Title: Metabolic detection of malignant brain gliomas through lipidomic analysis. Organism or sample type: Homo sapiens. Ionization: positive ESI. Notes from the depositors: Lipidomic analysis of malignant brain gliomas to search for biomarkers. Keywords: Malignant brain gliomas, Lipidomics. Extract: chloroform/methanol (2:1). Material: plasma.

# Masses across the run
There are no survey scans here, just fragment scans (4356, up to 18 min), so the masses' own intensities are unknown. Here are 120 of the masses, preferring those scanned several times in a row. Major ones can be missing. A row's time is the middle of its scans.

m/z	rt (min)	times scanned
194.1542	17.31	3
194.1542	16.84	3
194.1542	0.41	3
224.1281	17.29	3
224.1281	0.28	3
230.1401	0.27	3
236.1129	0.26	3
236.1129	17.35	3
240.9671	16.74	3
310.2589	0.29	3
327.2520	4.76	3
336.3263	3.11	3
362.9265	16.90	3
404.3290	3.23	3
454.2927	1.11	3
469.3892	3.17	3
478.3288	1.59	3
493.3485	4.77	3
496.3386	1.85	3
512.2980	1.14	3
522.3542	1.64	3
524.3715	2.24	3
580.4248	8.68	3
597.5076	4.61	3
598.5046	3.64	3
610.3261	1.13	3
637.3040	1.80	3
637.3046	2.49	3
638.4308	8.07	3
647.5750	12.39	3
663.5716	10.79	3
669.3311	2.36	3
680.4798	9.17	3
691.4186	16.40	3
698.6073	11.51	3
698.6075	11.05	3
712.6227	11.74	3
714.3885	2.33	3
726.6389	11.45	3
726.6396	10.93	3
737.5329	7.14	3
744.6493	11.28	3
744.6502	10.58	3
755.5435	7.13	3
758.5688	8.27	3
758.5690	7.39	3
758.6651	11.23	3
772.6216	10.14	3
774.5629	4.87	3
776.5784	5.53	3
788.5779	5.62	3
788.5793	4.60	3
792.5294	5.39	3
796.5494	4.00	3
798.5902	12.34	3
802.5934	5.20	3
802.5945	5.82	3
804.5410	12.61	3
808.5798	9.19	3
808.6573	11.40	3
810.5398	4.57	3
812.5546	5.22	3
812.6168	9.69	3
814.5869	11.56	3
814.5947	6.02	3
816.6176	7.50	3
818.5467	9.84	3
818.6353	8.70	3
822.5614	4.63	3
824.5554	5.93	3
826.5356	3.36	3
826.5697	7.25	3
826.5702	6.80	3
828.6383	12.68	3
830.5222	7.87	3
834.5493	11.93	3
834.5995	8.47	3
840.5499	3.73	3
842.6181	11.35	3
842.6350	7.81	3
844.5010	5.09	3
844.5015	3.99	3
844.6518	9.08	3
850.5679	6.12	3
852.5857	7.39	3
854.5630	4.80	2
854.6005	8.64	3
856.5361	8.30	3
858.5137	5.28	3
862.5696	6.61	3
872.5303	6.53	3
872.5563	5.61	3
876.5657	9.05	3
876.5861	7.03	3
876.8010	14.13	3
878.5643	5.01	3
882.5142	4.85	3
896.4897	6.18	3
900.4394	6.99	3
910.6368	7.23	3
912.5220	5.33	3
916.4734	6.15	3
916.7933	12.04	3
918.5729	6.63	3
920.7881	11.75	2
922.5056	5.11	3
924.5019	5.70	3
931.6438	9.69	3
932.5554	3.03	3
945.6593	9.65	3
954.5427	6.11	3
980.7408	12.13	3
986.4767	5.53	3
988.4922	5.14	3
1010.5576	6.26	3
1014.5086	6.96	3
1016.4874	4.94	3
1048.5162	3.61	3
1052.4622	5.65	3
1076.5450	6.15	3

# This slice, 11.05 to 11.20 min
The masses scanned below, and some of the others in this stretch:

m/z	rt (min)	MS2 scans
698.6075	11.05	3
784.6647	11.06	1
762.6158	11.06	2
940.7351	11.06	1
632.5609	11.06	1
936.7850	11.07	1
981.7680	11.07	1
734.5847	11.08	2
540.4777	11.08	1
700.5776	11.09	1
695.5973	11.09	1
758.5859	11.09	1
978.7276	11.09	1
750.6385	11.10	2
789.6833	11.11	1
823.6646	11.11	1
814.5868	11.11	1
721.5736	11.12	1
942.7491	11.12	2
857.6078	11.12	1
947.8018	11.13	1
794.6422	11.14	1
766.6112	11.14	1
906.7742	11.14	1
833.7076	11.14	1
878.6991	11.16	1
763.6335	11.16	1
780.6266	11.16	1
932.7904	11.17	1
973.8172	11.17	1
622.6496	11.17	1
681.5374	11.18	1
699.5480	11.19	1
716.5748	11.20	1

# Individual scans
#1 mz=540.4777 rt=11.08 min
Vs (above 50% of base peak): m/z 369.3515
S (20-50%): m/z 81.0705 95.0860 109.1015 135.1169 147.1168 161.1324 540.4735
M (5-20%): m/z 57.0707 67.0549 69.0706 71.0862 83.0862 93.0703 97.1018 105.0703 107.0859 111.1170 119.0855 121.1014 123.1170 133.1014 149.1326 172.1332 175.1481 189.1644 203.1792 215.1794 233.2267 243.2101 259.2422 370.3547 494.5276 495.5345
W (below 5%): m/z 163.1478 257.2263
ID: Ion C36H62NO2+, likely [M+H]+ of C36H61NO2; structure open. Confidence 0.79.
Structure candidates for C36H61NO2 [M+H]+, most likely first: CC(C)CCCC(C)C1CCC2C3CC=C4CC(NCC5(CC(=O)O)CCCCC5)CCC4(C)C3CCC12C (in silico), p=0.09; CC(C)CCCC(C)C1CCC2C3CC=C4CC(OC(=O)CC5(CN)CCCCC5)CCC4(C)C3CCC12C (in silico), p=0.06; not listed, p=0.85

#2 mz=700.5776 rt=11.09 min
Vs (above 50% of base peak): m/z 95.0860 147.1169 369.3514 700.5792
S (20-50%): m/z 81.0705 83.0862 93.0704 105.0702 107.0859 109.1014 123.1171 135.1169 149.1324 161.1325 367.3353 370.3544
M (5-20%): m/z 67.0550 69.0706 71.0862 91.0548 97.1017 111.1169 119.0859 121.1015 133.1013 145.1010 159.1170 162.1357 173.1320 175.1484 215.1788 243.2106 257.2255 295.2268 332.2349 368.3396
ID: By mass alone: 135.1169 C10H15+, 109.1014 C8H13+, 95.0860 C7H11+, 83.0862 C6H11+, 81.0705 C6H9+. No formula scored well. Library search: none.

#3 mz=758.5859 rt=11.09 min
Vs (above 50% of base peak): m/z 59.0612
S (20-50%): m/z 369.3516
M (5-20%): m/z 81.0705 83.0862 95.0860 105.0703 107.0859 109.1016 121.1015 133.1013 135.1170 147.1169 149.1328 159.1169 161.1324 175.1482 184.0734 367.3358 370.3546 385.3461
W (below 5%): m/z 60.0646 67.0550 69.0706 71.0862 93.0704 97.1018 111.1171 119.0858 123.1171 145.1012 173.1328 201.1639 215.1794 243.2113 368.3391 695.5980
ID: By mass alone: 135.1170 C10H15+, 109.1016 C8H13+, 95.0860 C7H11+, 81.0705 C6H9+, 59.0612 C2H7N2+. No formula scored well. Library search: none.

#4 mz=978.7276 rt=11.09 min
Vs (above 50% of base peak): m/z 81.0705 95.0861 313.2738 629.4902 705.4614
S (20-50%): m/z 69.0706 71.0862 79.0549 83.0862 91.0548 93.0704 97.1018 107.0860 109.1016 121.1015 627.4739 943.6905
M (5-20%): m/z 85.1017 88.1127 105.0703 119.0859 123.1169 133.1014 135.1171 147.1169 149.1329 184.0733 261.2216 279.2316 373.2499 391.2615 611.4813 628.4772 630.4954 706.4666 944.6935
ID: Losses from the precursor: H2O + NH3 to 943.6905. By mass alone: 109.1016 C8H13+, 95.0861 C7H11+, 83.0862 C6H11+, 81.0705 C6H9+, 69.0706 C5H9+. No formula scored well. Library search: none.

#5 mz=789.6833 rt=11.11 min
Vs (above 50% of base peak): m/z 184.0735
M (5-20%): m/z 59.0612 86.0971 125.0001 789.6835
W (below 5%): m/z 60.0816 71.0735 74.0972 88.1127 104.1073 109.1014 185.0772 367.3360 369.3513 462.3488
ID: Level 3: SM 40:0;O2 | C45H93N2O6P | [M+H]+.

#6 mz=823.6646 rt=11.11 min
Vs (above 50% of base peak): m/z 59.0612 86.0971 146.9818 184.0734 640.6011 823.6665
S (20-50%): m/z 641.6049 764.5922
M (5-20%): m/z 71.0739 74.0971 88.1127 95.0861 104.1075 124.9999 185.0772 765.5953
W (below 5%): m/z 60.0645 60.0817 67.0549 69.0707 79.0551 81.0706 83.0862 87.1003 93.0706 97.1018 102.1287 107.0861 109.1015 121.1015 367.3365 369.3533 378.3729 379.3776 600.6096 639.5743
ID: Losses from the precursor: C3H9N to 764.5922. Best ion formula, uncertain: C46H93N2NaO6P+. Confidence 0.66.

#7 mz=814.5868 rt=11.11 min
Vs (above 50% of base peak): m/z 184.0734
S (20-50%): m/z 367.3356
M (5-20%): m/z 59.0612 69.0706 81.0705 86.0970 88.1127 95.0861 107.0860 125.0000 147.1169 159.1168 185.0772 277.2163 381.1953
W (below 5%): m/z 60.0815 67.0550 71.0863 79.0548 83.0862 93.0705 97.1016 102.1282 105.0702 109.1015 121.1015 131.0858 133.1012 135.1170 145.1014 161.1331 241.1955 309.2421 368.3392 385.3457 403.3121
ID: By mass alone: 95.0861 C7H11+, 88.1127 C5H14N+, 86.0970 C5H12N+, 81.0705 C6H9+, 59.0612 C2H7N2+. No formula scored well. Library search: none.

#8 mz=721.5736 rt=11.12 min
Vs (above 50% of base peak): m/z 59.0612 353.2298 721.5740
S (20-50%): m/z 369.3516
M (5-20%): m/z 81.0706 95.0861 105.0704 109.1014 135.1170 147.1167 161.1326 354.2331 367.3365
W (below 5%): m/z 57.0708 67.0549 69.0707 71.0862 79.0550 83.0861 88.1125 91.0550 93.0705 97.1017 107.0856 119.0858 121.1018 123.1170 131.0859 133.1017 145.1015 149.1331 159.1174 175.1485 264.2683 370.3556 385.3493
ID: By mass alone: 135.1170 C10H15+, 109.1014 C8H13+, 95.0861 C7H11+, 81.0706 C6H9+, 59.0612 C2H7N2+. Ranked ion formulas (unconfirmed): C42H77N2O7+ 0.10. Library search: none.

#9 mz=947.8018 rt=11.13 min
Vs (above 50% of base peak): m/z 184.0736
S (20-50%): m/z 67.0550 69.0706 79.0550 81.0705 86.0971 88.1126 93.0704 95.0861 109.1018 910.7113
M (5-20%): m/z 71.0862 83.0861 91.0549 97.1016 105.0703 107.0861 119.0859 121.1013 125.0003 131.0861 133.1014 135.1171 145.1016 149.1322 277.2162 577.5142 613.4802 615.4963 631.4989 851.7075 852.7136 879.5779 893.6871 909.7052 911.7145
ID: By mass alone: 95.0861 C7H11+, 88.1126 C5H14N+, 86.0971 C5H12N+, 81.0705 C6H9+, 67.0550 C5H7+. No formula scored well. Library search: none.

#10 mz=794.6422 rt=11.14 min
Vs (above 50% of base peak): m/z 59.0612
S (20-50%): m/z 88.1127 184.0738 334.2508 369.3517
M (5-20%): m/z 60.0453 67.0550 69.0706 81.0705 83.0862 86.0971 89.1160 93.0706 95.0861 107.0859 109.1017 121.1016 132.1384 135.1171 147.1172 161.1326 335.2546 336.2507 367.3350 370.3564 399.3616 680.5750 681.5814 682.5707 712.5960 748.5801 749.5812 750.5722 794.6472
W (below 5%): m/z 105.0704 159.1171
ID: Best ion formula, uncertain: C45H90NNaO6P+. Another ion of the same compound would help confirm this. Confidence 0.74.

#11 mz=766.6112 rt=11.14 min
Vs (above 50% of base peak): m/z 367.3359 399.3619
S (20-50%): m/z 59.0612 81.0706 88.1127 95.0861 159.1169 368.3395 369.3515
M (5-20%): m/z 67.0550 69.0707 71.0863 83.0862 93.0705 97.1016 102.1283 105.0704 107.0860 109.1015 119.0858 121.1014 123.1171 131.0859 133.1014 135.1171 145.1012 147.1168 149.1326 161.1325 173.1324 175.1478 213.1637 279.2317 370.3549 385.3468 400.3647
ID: By mass alone: 109.1015 C8H13+, 95.0861 C7H11+, 88.1127 C5H14N+, 81.0706 C6H9+, 59.0612 C2H7N2+. No formula scored well. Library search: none.

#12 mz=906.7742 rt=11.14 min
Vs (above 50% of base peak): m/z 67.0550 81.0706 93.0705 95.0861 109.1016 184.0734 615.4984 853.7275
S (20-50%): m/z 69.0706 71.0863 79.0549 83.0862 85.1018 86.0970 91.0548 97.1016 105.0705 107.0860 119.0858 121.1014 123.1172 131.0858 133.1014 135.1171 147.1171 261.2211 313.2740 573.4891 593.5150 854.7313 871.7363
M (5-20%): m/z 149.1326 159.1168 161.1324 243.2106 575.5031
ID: Losses from the precursor: H2O + NH3 to 871.7363. By mass alone: 109.1016 C8H13+, 95.0861 C7H11+, 93.0705 C7H9+, 81.0706 C6H9+, 67.0550 C5H7+. No formula scored well. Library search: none.

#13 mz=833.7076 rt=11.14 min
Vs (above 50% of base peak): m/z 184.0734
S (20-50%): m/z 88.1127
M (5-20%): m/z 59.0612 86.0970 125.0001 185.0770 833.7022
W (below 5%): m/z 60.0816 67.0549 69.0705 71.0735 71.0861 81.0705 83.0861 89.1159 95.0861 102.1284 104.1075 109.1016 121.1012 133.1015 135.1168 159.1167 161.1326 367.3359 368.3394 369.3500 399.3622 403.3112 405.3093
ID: Ion C47H98N2O7P+, likely [M+H]+ of C47H97N2O7P; structure open. This scan alone may not settle the call. Confidence 0.83.

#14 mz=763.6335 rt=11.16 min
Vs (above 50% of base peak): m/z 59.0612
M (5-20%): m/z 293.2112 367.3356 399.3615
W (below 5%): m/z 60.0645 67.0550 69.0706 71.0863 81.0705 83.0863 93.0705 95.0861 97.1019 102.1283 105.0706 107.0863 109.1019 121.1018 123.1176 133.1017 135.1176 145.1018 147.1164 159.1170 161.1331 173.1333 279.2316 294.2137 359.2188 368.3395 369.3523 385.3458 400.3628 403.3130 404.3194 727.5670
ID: Best ion formula, uncertain: C49H83N2O4+. Another ion of the same compound would help confirm this. Confidence 0.78.

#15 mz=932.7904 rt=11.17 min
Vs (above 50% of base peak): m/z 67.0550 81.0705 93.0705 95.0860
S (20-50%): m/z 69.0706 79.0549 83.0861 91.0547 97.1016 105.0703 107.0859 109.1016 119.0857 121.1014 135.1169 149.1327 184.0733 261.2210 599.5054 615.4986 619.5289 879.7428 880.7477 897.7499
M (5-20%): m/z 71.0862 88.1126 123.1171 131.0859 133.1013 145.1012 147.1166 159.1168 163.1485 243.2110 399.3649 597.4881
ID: By mass alone: 95.0860 C7H11+, 93.0705 C7H9+, 81.0705 C6H9+, 79.0549 C6H7+, 67.0550 C5H7+. No formula scored well. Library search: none.

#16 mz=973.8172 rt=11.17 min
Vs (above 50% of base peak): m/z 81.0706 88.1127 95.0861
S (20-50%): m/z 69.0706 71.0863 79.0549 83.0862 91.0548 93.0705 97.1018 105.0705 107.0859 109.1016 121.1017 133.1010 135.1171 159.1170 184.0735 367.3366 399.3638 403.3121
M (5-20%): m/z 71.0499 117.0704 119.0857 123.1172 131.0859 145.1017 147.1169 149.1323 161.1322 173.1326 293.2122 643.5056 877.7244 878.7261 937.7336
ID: By mass alone: 109.1016 C8H13+, 95.0861 C7H11+, 88.1127 C5H14N+, 83.0862 C6H11+, 81.0706 C6H9+. No formula scored well. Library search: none.

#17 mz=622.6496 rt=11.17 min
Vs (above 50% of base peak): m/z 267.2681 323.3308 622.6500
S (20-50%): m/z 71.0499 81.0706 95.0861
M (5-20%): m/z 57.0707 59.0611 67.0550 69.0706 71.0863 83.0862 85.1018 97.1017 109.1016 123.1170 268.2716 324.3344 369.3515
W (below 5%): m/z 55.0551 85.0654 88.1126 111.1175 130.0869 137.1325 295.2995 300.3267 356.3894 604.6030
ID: By mass alone: 109.1016 C8H13+, 95.0861 C7H11+, 81.0706 C6H9+, 69.0706 C5H9+, 57.0707 C4H9+. Ranked ion formulas (unconfirmed): C41H84NO2+ 0.83. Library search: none.

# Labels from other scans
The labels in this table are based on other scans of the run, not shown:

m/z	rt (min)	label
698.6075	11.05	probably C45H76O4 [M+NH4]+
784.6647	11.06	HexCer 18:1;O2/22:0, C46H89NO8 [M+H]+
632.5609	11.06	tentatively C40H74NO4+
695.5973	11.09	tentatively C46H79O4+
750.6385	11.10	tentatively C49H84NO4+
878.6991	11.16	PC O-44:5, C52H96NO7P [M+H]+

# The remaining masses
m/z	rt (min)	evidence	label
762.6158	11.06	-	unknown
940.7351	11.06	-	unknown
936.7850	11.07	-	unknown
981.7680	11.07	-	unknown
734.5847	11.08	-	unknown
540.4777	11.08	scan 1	probably C36H61NO2 [M+H]+
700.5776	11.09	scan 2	unknown
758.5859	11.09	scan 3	unknown
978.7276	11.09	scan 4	unknown
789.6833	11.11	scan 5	SM 40:0;O2, C45H93N2O6P [M+H]+
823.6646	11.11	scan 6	tentatively C46H93N2NaO6P+
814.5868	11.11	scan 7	unknown
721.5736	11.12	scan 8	unknown
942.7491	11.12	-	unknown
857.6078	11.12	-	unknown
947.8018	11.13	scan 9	unknown
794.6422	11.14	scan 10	tentatively C45H90NNaO6P+
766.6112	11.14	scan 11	unknown
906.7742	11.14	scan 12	unknown
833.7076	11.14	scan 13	probably C47H97N2O7P [M+H]+
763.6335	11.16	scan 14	tentatively C49H83N2O4+
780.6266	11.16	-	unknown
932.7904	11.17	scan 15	unknown
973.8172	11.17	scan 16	unknown
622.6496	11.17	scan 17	unknown
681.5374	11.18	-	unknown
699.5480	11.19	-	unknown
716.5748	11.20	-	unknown